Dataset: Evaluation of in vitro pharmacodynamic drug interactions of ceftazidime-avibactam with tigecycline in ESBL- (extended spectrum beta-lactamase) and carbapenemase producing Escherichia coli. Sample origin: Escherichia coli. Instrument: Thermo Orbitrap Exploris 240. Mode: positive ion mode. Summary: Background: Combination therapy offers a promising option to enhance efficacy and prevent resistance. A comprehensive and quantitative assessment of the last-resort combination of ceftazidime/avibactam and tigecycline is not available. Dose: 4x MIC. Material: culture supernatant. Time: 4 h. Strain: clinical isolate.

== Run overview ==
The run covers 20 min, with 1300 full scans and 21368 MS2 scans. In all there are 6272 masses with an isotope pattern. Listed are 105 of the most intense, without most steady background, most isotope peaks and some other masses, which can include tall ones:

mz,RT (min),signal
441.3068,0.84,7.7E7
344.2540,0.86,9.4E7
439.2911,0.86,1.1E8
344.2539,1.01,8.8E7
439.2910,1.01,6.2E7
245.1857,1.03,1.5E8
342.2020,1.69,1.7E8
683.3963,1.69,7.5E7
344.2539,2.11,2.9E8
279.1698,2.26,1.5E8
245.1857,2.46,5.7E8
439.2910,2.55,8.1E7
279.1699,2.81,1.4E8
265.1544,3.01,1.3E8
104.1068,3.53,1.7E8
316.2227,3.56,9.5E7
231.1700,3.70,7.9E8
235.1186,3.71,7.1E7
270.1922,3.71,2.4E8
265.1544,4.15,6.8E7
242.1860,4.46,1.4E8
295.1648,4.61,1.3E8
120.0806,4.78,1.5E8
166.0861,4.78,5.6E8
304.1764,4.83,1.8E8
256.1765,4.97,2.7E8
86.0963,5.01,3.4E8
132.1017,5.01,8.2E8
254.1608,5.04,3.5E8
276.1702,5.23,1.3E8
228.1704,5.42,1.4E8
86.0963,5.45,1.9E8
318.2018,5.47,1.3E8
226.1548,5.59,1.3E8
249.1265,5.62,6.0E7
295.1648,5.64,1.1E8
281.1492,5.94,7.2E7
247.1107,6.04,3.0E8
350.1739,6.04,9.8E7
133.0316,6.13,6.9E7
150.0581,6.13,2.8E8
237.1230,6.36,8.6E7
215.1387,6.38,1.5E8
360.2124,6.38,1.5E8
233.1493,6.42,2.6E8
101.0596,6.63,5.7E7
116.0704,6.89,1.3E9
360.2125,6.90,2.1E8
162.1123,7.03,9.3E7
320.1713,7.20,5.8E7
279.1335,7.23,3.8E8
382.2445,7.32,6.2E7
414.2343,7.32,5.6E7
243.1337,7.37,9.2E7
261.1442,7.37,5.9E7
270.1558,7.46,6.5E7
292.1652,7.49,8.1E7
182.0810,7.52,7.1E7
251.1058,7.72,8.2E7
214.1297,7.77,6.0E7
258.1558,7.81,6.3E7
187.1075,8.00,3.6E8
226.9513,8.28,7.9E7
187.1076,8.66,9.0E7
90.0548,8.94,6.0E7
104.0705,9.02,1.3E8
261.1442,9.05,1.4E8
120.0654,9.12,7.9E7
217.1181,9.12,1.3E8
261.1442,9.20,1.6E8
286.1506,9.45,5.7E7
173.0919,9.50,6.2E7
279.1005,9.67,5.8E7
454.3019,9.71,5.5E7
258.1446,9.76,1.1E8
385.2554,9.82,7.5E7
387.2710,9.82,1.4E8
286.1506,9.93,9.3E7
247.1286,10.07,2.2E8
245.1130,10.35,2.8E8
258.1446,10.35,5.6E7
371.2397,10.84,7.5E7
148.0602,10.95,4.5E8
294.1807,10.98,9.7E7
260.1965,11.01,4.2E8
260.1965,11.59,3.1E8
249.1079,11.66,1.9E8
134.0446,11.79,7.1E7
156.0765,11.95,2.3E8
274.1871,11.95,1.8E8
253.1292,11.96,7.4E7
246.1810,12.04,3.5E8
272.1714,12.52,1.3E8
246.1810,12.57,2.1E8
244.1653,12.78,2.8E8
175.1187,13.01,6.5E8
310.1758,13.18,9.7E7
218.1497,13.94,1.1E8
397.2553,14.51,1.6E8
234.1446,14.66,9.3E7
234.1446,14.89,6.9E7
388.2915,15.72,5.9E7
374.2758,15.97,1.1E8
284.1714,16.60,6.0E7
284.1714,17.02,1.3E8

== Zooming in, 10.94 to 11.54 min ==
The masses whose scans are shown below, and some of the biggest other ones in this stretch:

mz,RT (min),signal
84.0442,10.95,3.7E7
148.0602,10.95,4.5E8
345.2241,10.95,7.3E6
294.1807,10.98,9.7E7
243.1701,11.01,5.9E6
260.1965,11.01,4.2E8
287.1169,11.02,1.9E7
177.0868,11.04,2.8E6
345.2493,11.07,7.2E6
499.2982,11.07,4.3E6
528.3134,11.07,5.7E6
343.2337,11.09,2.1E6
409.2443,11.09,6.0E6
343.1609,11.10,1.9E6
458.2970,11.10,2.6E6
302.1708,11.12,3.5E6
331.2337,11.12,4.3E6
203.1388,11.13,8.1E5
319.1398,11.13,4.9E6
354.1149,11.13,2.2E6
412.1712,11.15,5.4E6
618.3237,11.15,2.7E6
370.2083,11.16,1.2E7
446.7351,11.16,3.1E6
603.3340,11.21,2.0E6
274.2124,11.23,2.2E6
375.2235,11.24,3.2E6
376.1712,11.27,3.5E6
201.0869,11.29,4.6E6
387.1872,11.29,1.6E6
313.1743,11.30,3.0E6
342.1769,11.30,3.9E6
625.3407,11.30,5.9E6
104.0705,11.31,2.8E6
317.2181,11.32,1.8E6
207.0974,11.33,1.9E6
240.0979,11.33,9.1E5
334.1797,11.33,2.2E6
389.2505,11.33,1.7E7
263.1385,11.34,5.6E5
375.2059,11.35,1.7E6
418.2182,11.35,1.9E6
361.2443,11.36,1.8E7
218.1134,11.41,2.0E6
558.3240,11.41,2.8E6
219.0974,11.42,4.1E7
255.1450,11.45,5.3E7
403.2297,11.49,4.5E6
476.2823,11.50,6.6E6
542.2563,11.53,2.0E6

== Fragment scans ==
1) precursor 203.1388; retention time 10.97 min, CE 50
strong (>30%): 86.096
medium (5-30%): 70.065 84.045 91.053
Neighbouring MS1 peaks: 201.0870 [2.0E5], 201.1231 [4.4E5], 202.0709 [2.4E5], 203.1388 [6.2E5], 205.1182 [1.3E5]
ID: Likely formula C9H18N2O3 ([M+H]+, ion C9H19N2O3+). Estimated probability 0.74. Likely class: Carboxylic acids and derivatives.
Candidates for C9H18N2O3 [M+H]+, with the chance of each:
  Leu-ala, CC(C)CC(N)C(=O)NC(C)C(=O)O (0.15)
  Ala-Ile, CCC(C)C(NC(=O)C(C)N)C(=O)O (0.05)
  Ala-Leu, CC(C)CC(NC(=O)C(C)N)C(=O)O (0.04)
  none of these (0.76)
Peak formulas, by exact mass:
  70.065: C4H8N+
  84.045: C4H6NO+
  86.096: C5H12N+
  91.053: C7H7+

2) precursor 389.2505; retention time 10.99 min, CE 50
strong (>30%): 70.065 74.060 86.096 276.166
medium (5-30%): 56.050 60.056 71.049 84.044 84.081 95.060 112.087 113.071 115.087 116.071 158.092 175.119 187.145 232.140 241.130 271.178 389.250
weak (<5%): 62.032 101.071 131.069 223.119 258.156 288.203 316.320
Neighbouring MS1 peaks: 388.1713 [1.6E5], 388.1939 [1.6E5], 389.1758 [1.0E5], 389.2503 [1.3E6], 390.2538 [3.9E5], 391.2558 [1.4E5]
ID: Tentatively threonylisoleucylarginine, CCC(C)C(NC(=O)C(N)C(C)O)C(=O)NC(CCCN=C(N)N)C(=O)O or a related isomer (C16H32N6O5, [M+H]+). Estimated probability 0.51. Likely class: Polypeptides.
Peak formulas, by exact mass:
  56.050: C3H6N+
  70.065: C4H8N+
  71.049: C4H7O+
  74.060: C3H8NO+
  84.044: C4H6NO+
  84.081: C5H10N+
  86.096: C5H12N+
  95.060: C5H7N2+
  101.071: C4H9N2O+
  112.087: C5H10N3+
  113.071: C5H9N2O+
  115.087: C5H11N2O+
  116.071: C5H10NO2+
  158.092: C6H12N3O2+
  175.119: C6H15N4O2+
  187.145: C9H19N2O2+
  232.140: C8H18N5O3+
  258.156: C10H20N5O3+
  276.166: C10H22N5O4+
  288.203: C12H26N5O3+
  389.250: C16H33N6O5+ precursor

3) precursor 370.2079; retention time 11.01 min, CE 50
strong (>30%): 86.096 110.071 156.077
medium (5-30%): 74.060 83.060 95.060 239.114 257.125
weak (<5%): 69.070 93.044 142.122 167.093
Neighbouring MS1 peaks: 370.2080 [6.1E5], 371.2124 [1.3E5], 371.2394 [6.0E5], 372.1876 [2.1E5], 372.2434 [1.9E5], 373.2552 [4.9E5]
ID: Tentatively CCC(C)C(N)C(=O)NC(C(=O)NC(Cc1cnc[nH]1)C(=O)O)C(C)O or a related isomer (C16H27N5O5, [M+H]+). Estimated probability 0.52. Likely class: Polypeptides.
Candidates for C16H27N5O5 [M+H]+, with the chance of each:
  CCC(C)C(N)C(=O)NC(C(=O)NC(Cc1cnc[nH]1)C(=O)O)C(C)O (0.39)
  CC(C)CC(N)C(=O)NC(C(=O)NC(Cc1cnc[nH]1)C(=O)O)C(C)O (0.03)
  none of these (0.58)
Peak formulas, by exact mass:
  74.060: C3H8NO+
  83.060: C4H7N2+
  86.096: C5H12N+
  93.044: C5H5N2+
  95.060: C5H7N2+
  110.071: C5H8N3+
  156.077: C6H10N3O2+
  239.114: C10H15N4O3+
  257.125: C10H17N4O4+

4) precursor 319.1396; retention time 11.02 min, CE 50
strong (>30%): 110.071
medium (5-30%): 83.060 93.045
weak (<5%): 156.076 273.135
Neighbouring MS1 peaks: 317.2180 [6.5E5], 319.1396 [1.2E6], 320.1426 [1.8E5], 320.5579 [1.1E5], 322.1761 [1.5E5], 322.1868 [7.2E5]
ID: Tentatively histidyltyrosine, NC(Cc1cnc[nH]1)C(=O)NC(Cc1ccc(O)cc1)C(=O)O or a related isomer (C15H18N4O4, [M+H]+). Estimated probability 0.52. Likely class: Carboxylic acids and derivatives.
Candidates for C15H18N4O4 [M+H]+, with the chance of each:
  histidyltyrosine, NC(Cc1cnc[nH]1)C(=O)NC(Cc1ccc(O)cc1)C(=O)O (0.34)
  none of these (0.66)
Peak formulas, by exact mass:
  83.060: C4H7N2+
  93.045: C5H5N2+
  110.071: C5H8N3+

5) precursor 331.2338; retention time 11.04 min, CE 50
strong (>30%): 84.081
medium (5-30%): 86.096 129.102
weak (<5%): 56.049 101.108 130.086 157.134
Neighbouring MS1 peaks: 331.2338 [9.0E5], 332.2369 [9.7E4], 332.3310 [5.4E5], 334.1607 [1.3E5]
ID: Tentatively Lys-Ala-Leu, CC(C)CC(NC(=O)C(C)NC(=O)C(N)CCCCN)C(=O)O or a related isomer (C15H30N4O4, [M+H]+). Estimated probability 0.52. Likely class: Polypeptides.
Peak formulas, by exact mass:
  84.081: C5H10N+
  86.096: C5H12N+
  101.108: C5H13N2+
  129.102: C6H13N2O+

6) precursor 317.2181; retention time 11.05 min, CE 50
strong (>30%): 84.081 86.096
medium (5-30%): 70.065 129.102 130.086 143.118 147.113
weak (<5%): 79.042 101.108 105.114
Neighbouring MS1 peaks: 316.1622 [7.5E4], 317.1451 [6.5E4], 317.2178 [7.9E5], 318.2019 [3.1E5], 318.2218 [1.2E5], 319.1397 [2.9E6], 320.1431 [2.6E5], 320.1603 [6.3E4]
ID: Tentatively glycylisoleucyllysine, CCC(C)C(NC(=O)CN)C(=O)NC(CCCCN)C(=O)O or a related isomer (C14H28N4O4, [M+H]+). Estimated probability 0.52. Likely class: Polypeptides.
Candidates for C14H28N4O4 [M+H]+, with the chance of each:
  glycylisoleucyllysine, CCC(C)C(NC(=O)CN)C(=O)NC(CCCCN)C(=O)O (0.09)
  glycylleucyllysine, CC(C)CC(NC(=O)CN)C(=O)NC(CCCCN)C(=O)O (0.04)
  none of these (0.87)
Peak formulas, by exact mass:
  70.065: C4H8N+
  84.081: C5H10N+
  86.096: C5H12N+
  129.102: C6H13N2O+
  130.086: C6H12NO2+
  143.118: C7H15N2O+
  147.113: C6H15N2O2+

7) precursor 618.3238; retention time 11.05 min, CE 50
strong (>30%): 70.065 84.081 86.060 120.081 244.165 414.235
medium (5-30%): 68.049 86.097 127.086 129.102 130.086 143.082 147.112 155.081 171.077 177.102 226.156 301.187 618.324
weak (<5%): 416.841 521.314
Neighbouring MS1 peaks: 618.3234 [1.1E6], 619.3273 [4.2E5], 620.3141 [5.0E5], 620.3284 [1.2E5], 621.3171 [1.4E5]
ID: [M+H]+ of C29H43N7O8; probably NCCCCC(NC(=O)C1CCCN1C(=O)CNC(=O)C1CC(O)CN1C(=O)C(Cc1ccccc1)NC(=O)CN)C(=O)O or a near isomer. Estimated probability 0.75. Likely class: Carboxylic acids and derivatives.
Peak formulas, by exact mass:
  68.049: C4H6N+
  70.065: C4H8N+
  84.081: C5H10N+
  86.060: C4H8NO+
  86.097: C5H12N+
  120.081: C8H10N+
  127.086: C6H11N2O+
  129.102: C6H13N2O+
  130.086: C6H12NO2+
  143.082: C6H11N2O2+
  147.112: C6H15N2O2+
  155.081: C7H11N2O2+
  171.077: C7H11N2O3+
  177.102: C10H13N2O+
  226.156: C11H20N3O2+
  244.165: C11H22N3O3+
  301.187: C13H25N4O4+
  414.235: C18H32N5O6+
  618.324: C29H44N7O8+ precursor

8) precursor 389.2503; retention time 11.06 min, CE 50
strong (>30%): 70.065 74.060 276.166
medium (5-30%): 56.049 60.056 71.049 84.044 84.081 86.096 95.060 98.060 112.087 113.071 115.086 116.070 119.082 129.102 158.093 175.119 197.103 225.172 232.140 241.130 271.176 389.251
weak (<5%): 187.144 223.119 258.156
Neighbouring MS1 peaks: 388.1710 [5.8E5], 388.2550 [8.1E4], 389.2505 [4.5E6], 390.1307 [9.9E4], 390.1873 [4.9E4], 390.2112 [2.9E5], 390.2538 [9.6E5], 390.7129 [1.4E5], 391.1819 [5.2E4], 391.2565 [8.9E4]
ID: Tentatively threonylisoleucylarginine, CCC(C)C(NC(=O)C(N)C(C)O)C(=O)NC(CCCN=C(N)N)C(=O)O or a related isomer (C16H32N6O5, [M+H]+). Estimated probability 0.51. Likely class: Polypeptides.
Peak formulas, by exact mass:
  56.049: C3H6N+
  70.065: C4H8N+
  71.049: C4H7O+
  74.060: C3H8NO+
  84.044: C4H6NO+
  84.081: C5H10N+
  86.096: C5H12N+
  95.060: C5H7N2+
  98.060: C5H8NO+
  112.087: C5H10N3+
  113.071: C5H9N2O+
  115.086: C5H11N2O+
  116.070: C5H10NO2+
  119.082: C4H11N2O2+
  129.102: C6H13N2O+
  158.093: C6H12N3O2+
  175.119: C6H15N4O2+
  187.144: C9H19N2O2+
  197.103: C8H13N4O2+
  232.140: C8H18N5O3+
  241.130: C10H17N4O3+
  258.156: C10H20N5O3+
  271.176: C12H23N4O3+
  276.166: C10H22N5O4+
  389.251: C16H33N6O5+ precursor

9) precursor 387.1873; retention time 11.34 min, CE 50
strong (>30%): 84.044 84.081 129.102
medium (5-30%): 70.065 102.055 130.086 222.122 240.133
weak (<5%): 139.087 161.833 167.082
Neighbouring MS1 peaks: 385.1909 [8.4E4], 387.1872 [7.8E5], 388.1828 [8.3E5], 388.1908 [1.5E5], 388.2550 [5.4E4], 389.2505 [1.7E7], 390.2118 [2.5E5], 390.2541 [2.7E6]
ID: Likely formula C16H28N4O8 ([M+H-H2O]+, ion C16H27N4O7+). Estimated probability 0.91.
Candidates, with the chance of each:
  NCCCCC(NC(=O)C1CCC(=O)N1)C(=O)NC(CCC(=O)O)C(=O)O as [M+H]+ (in silico) (0.07)
  PyroGlu-Glu-Lys, NCCCCC(NC(=O)C(CCC(=O)O)NC(=O)C1CCC(=O)N1)C(=O)O as [M+H]+ (0.04)
  Glu-Lys-Glu, NCCCCC(NC(=O)C(N)CCC(=O)O)C(=O)NC(CCC(=O)O)C(=O)O as [M+H-H2O]+ (0.03)
  none of these (0.86)
Peak formulas, by exact mass:
  70.065: C4H8N+
  84.044: C4H6NO+
  84.081: C5H10N+
  102.055: C4H8NO2+
  129.102: C6H13N2O+
  130.086: C6H12NO2+
  167.082: C8H11N2O2+

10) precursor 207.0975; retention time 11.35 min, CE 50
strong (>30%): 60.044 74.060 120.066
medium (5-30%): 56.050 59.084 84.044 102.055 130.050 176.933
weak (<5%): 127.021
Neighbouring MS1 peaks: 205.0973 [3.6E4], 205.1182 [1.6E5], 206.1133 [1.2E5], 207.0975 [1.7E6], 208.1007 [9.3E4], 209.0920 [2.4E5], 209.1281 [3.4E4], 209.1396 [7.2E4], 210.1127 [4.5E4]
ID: Tentatively Serinylthreonine, CC(O)C(NC(=O)C(N)CO)C(=O)O or a related isomer (C7H14N2O5, [M+H]+). Estimated probability 0.70. Likely class: Carboxylic acids and derivatives.
Peak formulas, by exact mass:
  56.050: C3H6N+
  60.044: C2H6NO+
  74.060: C3H8NO+
  84.044: C4H6NO+
  102.055: C4H8NO2+
  120.066: C4H10NO3+ loss of C3H5NO2
  130.050: C5H8NO3+ loss of C2H7NO2

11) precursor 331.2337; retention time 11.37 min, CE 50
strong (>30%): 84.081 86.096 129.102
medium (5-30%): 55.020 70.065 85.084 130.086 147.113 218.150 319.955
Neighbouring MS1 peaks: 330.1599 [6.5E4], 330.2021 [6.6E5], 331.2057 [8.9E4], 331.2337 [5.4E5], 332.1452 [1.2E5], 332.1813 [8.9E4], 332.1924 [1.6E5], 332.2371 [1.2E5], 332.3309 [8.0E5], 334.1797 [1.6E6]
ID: Likely formula C15H30N4O4 ([M+H]+, ion C15H31N4O4+). Estimated probability 0.97.
Candidates for C15H30N4O4 [M+H]+, with the chance of each:
  Lys-Ile-Ala, CCC(C)C(NC(=O)C(N)CCCCN)C(=O)NC(C)C(=O)O (0.18)
  Lys-Leu-Ala, CC(C)CC(NC(=O)C(N)CCCCN)C(=O)NC(C)C(=O)O (0.04)
  none of these (0.78)
Peak formulas, by exact mass:
  70.065: C4H8N+
  84.081: C5H10N+
  86.096: C5H12N+
  129.102: C6H13N2O+
  130.086: C6H12NO2+
  147.113: C6H15N2O2+
  218.150: C9H20N3O3+

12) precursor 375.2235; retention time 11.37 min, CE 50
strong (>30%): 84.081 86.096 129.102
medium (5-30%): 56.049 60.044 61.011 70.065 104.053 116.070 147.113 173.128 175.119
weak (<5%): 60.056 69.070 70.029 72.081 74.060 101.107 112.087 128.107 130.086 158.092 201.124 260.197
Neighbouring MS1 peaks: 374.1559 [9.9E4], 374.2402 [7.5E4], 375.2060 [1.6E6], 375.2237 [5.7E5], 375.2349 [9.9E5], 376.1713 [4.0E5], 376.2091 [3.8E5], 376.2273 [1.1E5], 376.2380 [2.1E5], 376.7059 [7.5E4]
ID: Likely formula C16H30N4O6 ([M+H]+, ion C16H31N4O6+). Estimated probability 0.93. The spectrum may be mixed.
Candidates for C16H30N4O6 [M+H]+, with the chance of each:
  isoleucylaspartyllysine, CCC(C)C(N)C(=O)NC(CC(=O)O)C(=O)NC(CCCCN)C(=O)O (0.24)
  leucylaspartyllysine, CC(C)CC(N)C(=O)NC(CC(=O)O)C(=O)NC(CCCCN)C(=O)O (0.07)
  none of these (0.69)
Peak formulas, by exact mass:
  56.049: C3H6N+
  60.044: C2H6NO+
  70.065: C4H8N+
  72.081: C4H10N+
  84.081: C5H10N+
  86.096: C5H12N+
  116.070: C5H10NO2+
  129.102: C6H13N2O+
  130.086: C6H12NO2+
  147.113: C6H15N2O2+
  173.128: C8H17N2O2+
  175.119: C6H15N4O2+
  201.124: C9H17N2O3+

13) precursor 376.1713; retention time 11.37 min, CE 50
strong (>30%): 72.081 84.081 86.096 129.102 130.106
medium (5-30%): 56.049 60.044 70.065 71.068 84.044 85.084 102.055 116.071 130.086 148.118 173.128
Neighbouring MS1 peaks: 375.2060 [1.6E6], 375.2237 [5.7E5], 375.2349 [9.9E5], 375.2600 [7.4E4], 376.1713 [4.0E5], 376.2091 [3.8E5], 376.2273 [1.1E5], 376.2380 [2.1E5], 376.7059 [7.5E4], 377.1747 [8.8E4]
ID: Likely formula C15H25N3O8 ([M+H]+, ion C15H26N3O8+). Estimated probability 0.87. The spectrum may be mixed.
Peak formulas, by exact mass:
  56.049: C3H6N+
  60.044: C2H6NO+
  70.065: C4H8N+
  72.081: C4H10N+
  84.044: C4H6NO+
  84.081: C5H10N+
  86.096: C5H12N+
  102.055: C4H8NO2+
  116.071: C5H10NO2+
  129.102: C6H13N2O+
  130.086: C6H12NO2+
  173.128: C8H17N2O2+

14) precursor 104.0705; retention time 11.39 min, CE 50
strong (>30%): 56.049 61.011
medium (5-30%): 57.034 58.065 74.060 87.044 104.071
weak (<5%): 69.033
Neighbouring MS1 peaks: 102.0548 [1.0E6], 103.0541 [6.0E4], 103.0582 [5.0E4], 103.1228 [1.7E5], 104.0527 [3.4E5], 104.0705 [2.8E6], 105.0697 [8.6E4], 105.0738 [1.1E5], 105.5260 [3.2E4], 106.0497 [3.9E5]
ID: Likely formula C4H9NO2 ([M+H]+, ion C4H10NO2+). Estimated probability 0.86.
Candidates for C4H9NO2 [M+H]+, with the chance of each:
  (3-aminooxetan-3-yl)methanol, NC1(CO)COC1 (0.11)
  none of these (0.89)
Peak formulas, by exact mass:
  56.049: C3H6N+ loss of CH4O2
  57.034: C3H5O+ loss of CH5NO
  58.065: C3H8N+ loss of CH2O2
  74.060: C3H8NO+ loss of CH2O
  87.044: C4H7O2+ loss of NH3
  104.071: C4H10NO2+ precursor

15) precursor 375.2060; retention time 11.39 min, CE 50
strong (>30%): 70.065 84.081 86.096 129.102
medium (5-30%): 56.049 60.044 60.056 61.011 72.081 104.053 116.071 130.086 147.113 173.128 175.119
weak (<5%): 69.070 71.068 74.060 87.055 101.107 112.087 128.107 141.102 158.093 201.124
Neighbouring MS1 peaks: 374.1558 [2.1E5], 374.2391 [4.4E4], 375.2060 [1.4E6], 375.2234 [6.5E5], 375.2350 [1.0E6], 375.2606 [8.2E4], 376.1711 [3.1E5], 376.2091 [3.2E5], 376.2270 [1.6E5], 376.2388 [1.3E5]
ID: Likely formula C16H30N4O4S ([M+H]+, ion C16H31N4O4S+). Estimated probability 0.92. Likely class: Carboxylic acids and derivatives. A better scan would help confirm this. The spectrum may be mixed.
Candidates for C16H30N4O4S [M+H]+, with the chance of each:
  Met-Lys-Pro, CSCCC(N)C(=O)NC(CCCCN)C(=O)N1CCCC1C(=O)O (0.39)
  none of these (0.61)
Peak formulas, by exact mass:
  56.049: C3H6N+
  60.044: C2H6NO+
  61.011: C2H5S+
  69.070: C5H9+
  70.065: C4H8N+
  72.081: C4H10N+
  84.081: C5H10N+
  86.096: C5H12N+
  104.053: C4H10NS+
  112.087: C5H10N3+
  116.071: C5H10NO2+
  129.102: C6H13N2O+
  130.086: C6H12NO2+
  147.113: C6H15N2O2+
  158.093: C6H12N3O2+
  173.128: C8H17N2O2+
  175.119: C6H15N4O2+
  201.124: C9H17N2O3+

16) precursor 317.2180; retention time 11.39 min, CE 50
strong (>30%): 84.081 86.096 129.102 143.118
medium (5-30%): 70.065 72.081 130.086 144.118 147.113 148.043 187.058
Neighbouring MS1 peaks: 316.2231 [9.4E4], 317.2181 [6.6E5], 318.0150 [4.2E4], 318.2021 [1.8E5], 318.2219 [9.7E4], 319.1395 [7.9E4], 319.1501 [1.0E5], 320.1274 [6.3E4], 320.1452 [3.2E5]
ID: Tentatively glycylisoleucyllysine, CCC(C)C(NC(=O)CN)C(=O)NC(CCCCN)C(=O)O or a related isomer (C14H28N4O4, [M+H]+). Estimated probability 0.51. Likely class: Polypeptides.
Candidates for C14H28N4O4 [M+H]+, with the chance of each:
  glycylisoleucyllysine, CCC(C)C(NC(=O)CN)C(=O)NC(CCCCN)C(=O)O (0.09)
  glycylleucyllysine, CC(C)CC(NC(=O)CN)C(=O)NC(CCCCN)C(=O)O (0.04)
  none of these (0.87)
Peak formulas, by exact mass:
  70.065: C4H8N+
  72.081: C4H10N+
  84.081: C5H10N+
  86.096: C5H12N+
  129.102: C6H13N2O+
  130.086: C6H12NO2+
  143.118: C7H15N2O+
  147.113: C6H15N2O2+

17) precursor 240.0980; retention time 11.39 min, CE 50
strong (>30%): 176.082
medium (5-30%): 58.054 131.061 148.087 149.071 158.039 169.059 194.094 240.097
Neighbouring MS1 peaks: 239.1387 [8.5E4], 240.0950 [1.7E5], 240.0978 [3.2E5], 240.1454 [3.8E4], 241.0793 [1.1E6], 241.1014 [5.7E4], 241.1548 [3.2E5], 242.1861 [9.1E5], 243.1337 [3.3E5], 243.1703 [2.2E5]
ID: Likely formula C10H13N3O4 ([M+H]+, ion C10H14N3O4+). Estimated probability 0.92. Likely class: Carboxylic acids and derivatives. A better scan would help confirm this.
Peak formulas, by exact mass:
  131.061: C8H7N2+
  148.087: C8H10N3+ loss of C2H4O4
  149.071: C8H9N2O+ loss of C2H5NO3
  176.082: C9H10N3O+ loss of CH2O2 + H2O
  240.097: C10H14N3O4+ precursor

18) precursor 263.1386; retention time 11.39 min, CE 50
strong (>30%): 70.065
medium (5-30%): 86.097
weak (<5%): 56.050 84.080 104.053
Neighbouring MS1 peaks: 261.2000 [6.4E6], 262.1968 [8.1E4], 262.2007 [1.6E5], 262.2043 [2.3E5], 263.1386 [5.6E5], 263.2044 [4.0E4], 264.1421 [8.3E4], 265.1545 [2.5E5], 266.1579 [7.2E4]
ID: The ion is C14H19N2O3+. A better scan would help confirm this. Estimated probability 0.96.
Peak formulas, by exact mass:
  70.065: C4H8N+
  86.097: C5H12N+

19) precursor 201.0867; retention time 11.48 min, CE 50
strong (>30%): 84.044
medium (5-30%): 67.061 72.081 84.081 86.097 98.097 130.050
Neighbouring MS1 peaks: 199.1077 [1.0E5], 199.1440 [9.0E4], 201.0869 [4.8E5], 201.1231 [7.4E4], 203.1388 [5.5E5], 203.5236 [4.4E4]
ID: The ion is C8H13N2O4+. Estimated probability 0.99. Likely class: Carboxylic acids and derivatives.
Candidates, with the chance of each:
  Alanine glutamate, CC(N)C(=O)NC(CCC(=O)O)C(=O)O as [M+H-H2O]+ (0.19)
  2-amino-5-oxo-5-(prop-2-enoylamino)pentanoic acid, C=CC(=O)NC(=O)CCC(N)C(=O)O as [M+H]+ (0.12)
  5-amino-5-oxo-2-(prop-2-enoylamino)pentanoic acid, C=CC(=O)NC(CCC(N)=O)C(=O)O as [M+H]+ (0.06)
  CC(N)C(=O)N1C(=O)CCC1C(=O)O as [M+H]+ (0.04)
  none of these (0.59)
Peak formulas, by exact mass:
  72.081: C4H10N+
  84.044: C4H6NO+
  84.081: C5H10N+
  86.097: C5H12N+
  98.097: C6H12N+
  130.050: C5H8NO3+ loss of C3H5NO

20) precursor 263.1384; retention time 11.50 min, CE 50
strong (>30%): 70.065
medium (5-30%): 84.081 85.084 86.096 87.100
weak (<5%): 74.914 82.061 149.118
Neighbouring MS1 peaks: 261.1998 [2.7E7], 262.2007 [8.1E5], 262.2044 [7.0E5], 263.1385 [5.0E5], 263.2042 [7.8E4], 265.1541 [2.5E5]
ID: Likely formula C14H18N2O3 ([M+H]+, ion C14H19N2O3+). Estimated probability 0.97.
Candidates for C14H18N2O3 [M+H]+, with the chance of each:
  Prolylyphenylalanine, O=C(O)C(Cc1ccccc1)NC(=O)C1CCCN1 (0.16)
  none of these (0.84)
Peak formulas, by exact mass:
  70.065: C4H8N+
  84.081: C5H10N+
  86.096: C5H12N+

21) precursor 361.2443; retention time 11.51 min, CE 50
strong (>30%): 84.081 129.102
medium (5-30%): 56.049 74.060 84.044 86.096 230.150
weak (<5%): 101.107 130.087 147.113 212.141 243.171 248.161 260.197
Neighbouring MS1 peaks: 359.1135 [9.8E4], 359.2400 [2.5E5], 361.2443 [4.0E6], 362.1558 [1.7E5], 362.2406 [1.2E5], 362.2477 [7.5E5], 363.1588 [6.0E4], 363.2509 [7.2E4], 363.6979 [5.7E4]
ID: Likely formula C16H32N4O5 ([M+H]+, ion C16H33N4O5+). Estimated probability 1.00. Likely class: Polypeptides.
Candidates for C16H32N4O5 [M+H]+, with the chance of each:
  Thr-Lys-Leu, CC(C)CC(NC(=O)C(CCCCN)NC(=O)C(N)C(C)O)C(=O)O (0.27)
  Thr-Lys-Ile, CCC(C)C(NC(=O)C(CCCCN)NC(=O)C(N)C(C)O)C(=O)O (0.05)
  none of these (0.68)
Peak formulas, by exact mass:
  56.049: C3H6N+
  74.060: C3H8NO+
  84.044: C4H6NO+
  84.081: C5H10N+
  86.096: C5H12N+
  129.102: C6H13N2O+
  230.150: C10H20N3O3+
  260.197: C12H26N3O3+

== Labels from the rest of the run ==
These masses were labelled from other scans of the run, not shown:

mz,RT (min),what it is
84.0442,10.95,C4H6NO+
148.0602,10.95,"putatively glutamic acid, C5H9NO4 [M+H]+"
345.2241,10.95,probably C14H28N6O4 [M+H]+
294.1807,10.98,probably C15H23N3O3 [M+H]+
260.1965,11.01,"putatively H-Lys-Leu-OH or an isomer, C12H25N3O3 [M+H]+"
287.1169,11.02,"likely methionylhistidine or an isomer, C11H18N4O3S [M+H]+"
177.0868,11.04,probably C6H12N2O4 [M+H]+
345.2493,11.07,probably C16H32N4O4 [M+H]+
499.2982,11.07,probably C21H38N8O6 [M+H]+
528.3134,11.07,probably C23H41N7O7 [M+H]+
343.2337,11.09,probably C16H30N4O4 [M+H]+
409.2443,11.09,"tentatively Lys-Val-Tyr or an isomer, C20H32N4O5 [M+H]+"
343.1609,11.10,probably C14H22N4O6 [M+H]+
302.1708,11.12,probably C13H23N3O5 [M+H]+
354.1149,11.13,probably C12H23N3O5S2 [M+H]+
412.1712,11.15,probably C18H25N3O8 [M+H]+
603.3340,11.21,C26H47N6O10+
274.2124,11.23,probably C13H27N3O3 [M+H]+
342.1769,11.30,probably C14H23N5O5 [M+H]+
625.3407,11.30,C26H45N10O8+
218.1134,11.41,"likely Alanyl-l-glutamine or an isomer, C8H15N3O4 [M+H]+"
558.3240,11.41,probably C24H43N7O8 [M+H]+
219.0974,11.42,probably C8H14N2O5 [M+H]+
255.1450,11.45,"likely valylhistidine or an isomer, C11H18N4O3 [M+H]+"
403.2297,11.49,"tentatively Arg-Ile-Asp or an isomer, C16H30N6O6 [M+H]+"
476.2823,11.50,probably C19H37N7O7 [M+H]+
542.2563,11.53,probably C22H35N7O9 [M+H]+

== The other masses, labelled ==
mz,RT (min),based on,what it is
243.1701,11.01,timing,probably [M+H-NH3]+ of the molecule that gives 260.1965 (putatively H-Lys-Leu-OH or an isomer)
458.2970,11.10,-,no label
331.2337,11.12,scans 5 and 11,"tentatively Lys-Ala-Leu or an isomer, C15H30N4O4 [M+H]+"
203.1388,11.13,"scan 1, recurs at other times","probably C9H18N2O3 [M+H]+ (perhaps background, or a peak's tail)"
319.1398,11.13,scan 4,"tentatively histidyltyrosine or an isomer, C15H18N4O4 [M+H]+"
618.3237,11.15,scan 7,"likely NCCCCC(NC(=O)C1CCCN1C(=O)CNC(=O)C1CC(O)CN1C(=O)C(Cc1ccccc1)NC(=O)CN)C(=O)O or an isomer, C29H43N7O8 [M+H]+"
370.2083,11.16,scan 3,"tentatively CCC(C)C(N)C(=O)NC(C(=O)NC(Cc1cnc[nH]1)C(=O)O)C(C)O or an isomer, C16H27N5O5 [M+H]+"
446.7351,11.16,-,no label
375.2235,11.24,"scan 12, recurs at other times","probably C16H30N4O6 [M+H]+ (the spectrum may be mixed) (perhaps background, or a peak's tail)"
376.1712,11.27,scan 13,probably C15H25N3O8 [M+H]+ (the spectrum may be mixed)
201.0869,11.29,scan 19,C8H13N2O4+
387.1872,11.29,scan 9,probably C16H28N4O8 [M+H-H2O]+
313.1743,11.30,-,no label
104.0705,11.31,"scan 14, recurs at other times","probably C4H9NO2 [M+H]+ (perhaps background, or a peak's tail)"
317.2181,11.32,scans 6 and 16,"tentatively glycylisoleucyllysine or an isomer, C14H28N4O4 [M+H]+"
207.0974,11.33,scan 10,"tentatively Serinylthreonine or an isomer, C7H14N2O5 [M+H]+"
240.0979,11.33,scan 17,probably C10H13N3O4 [M+H]+
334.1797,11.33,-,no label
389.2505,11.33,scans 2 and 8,"tentatively threonylisoleucylarginine or an isomer, C16H32N6O5 [M+H]+"
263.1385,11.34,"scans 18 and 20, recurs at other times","probably C14H18N2O3 [M+H]+ (perhaps background, or a peak's tail)"
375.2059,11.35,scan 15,probably C16H30N4O4S [M+H]+ (the spectrum may be mixed)
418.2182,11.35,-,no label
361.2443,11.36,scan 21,probably C16H32N4O5 [M+H]+

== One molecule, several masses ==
- At 11.01 min, 2 masses probably come from one molecule, putatively H-Lys-Leu-OH or an isomer (C12H25N3O3): 260.1965 [M+H]+ and 243.1701 [M+H-NH3]+.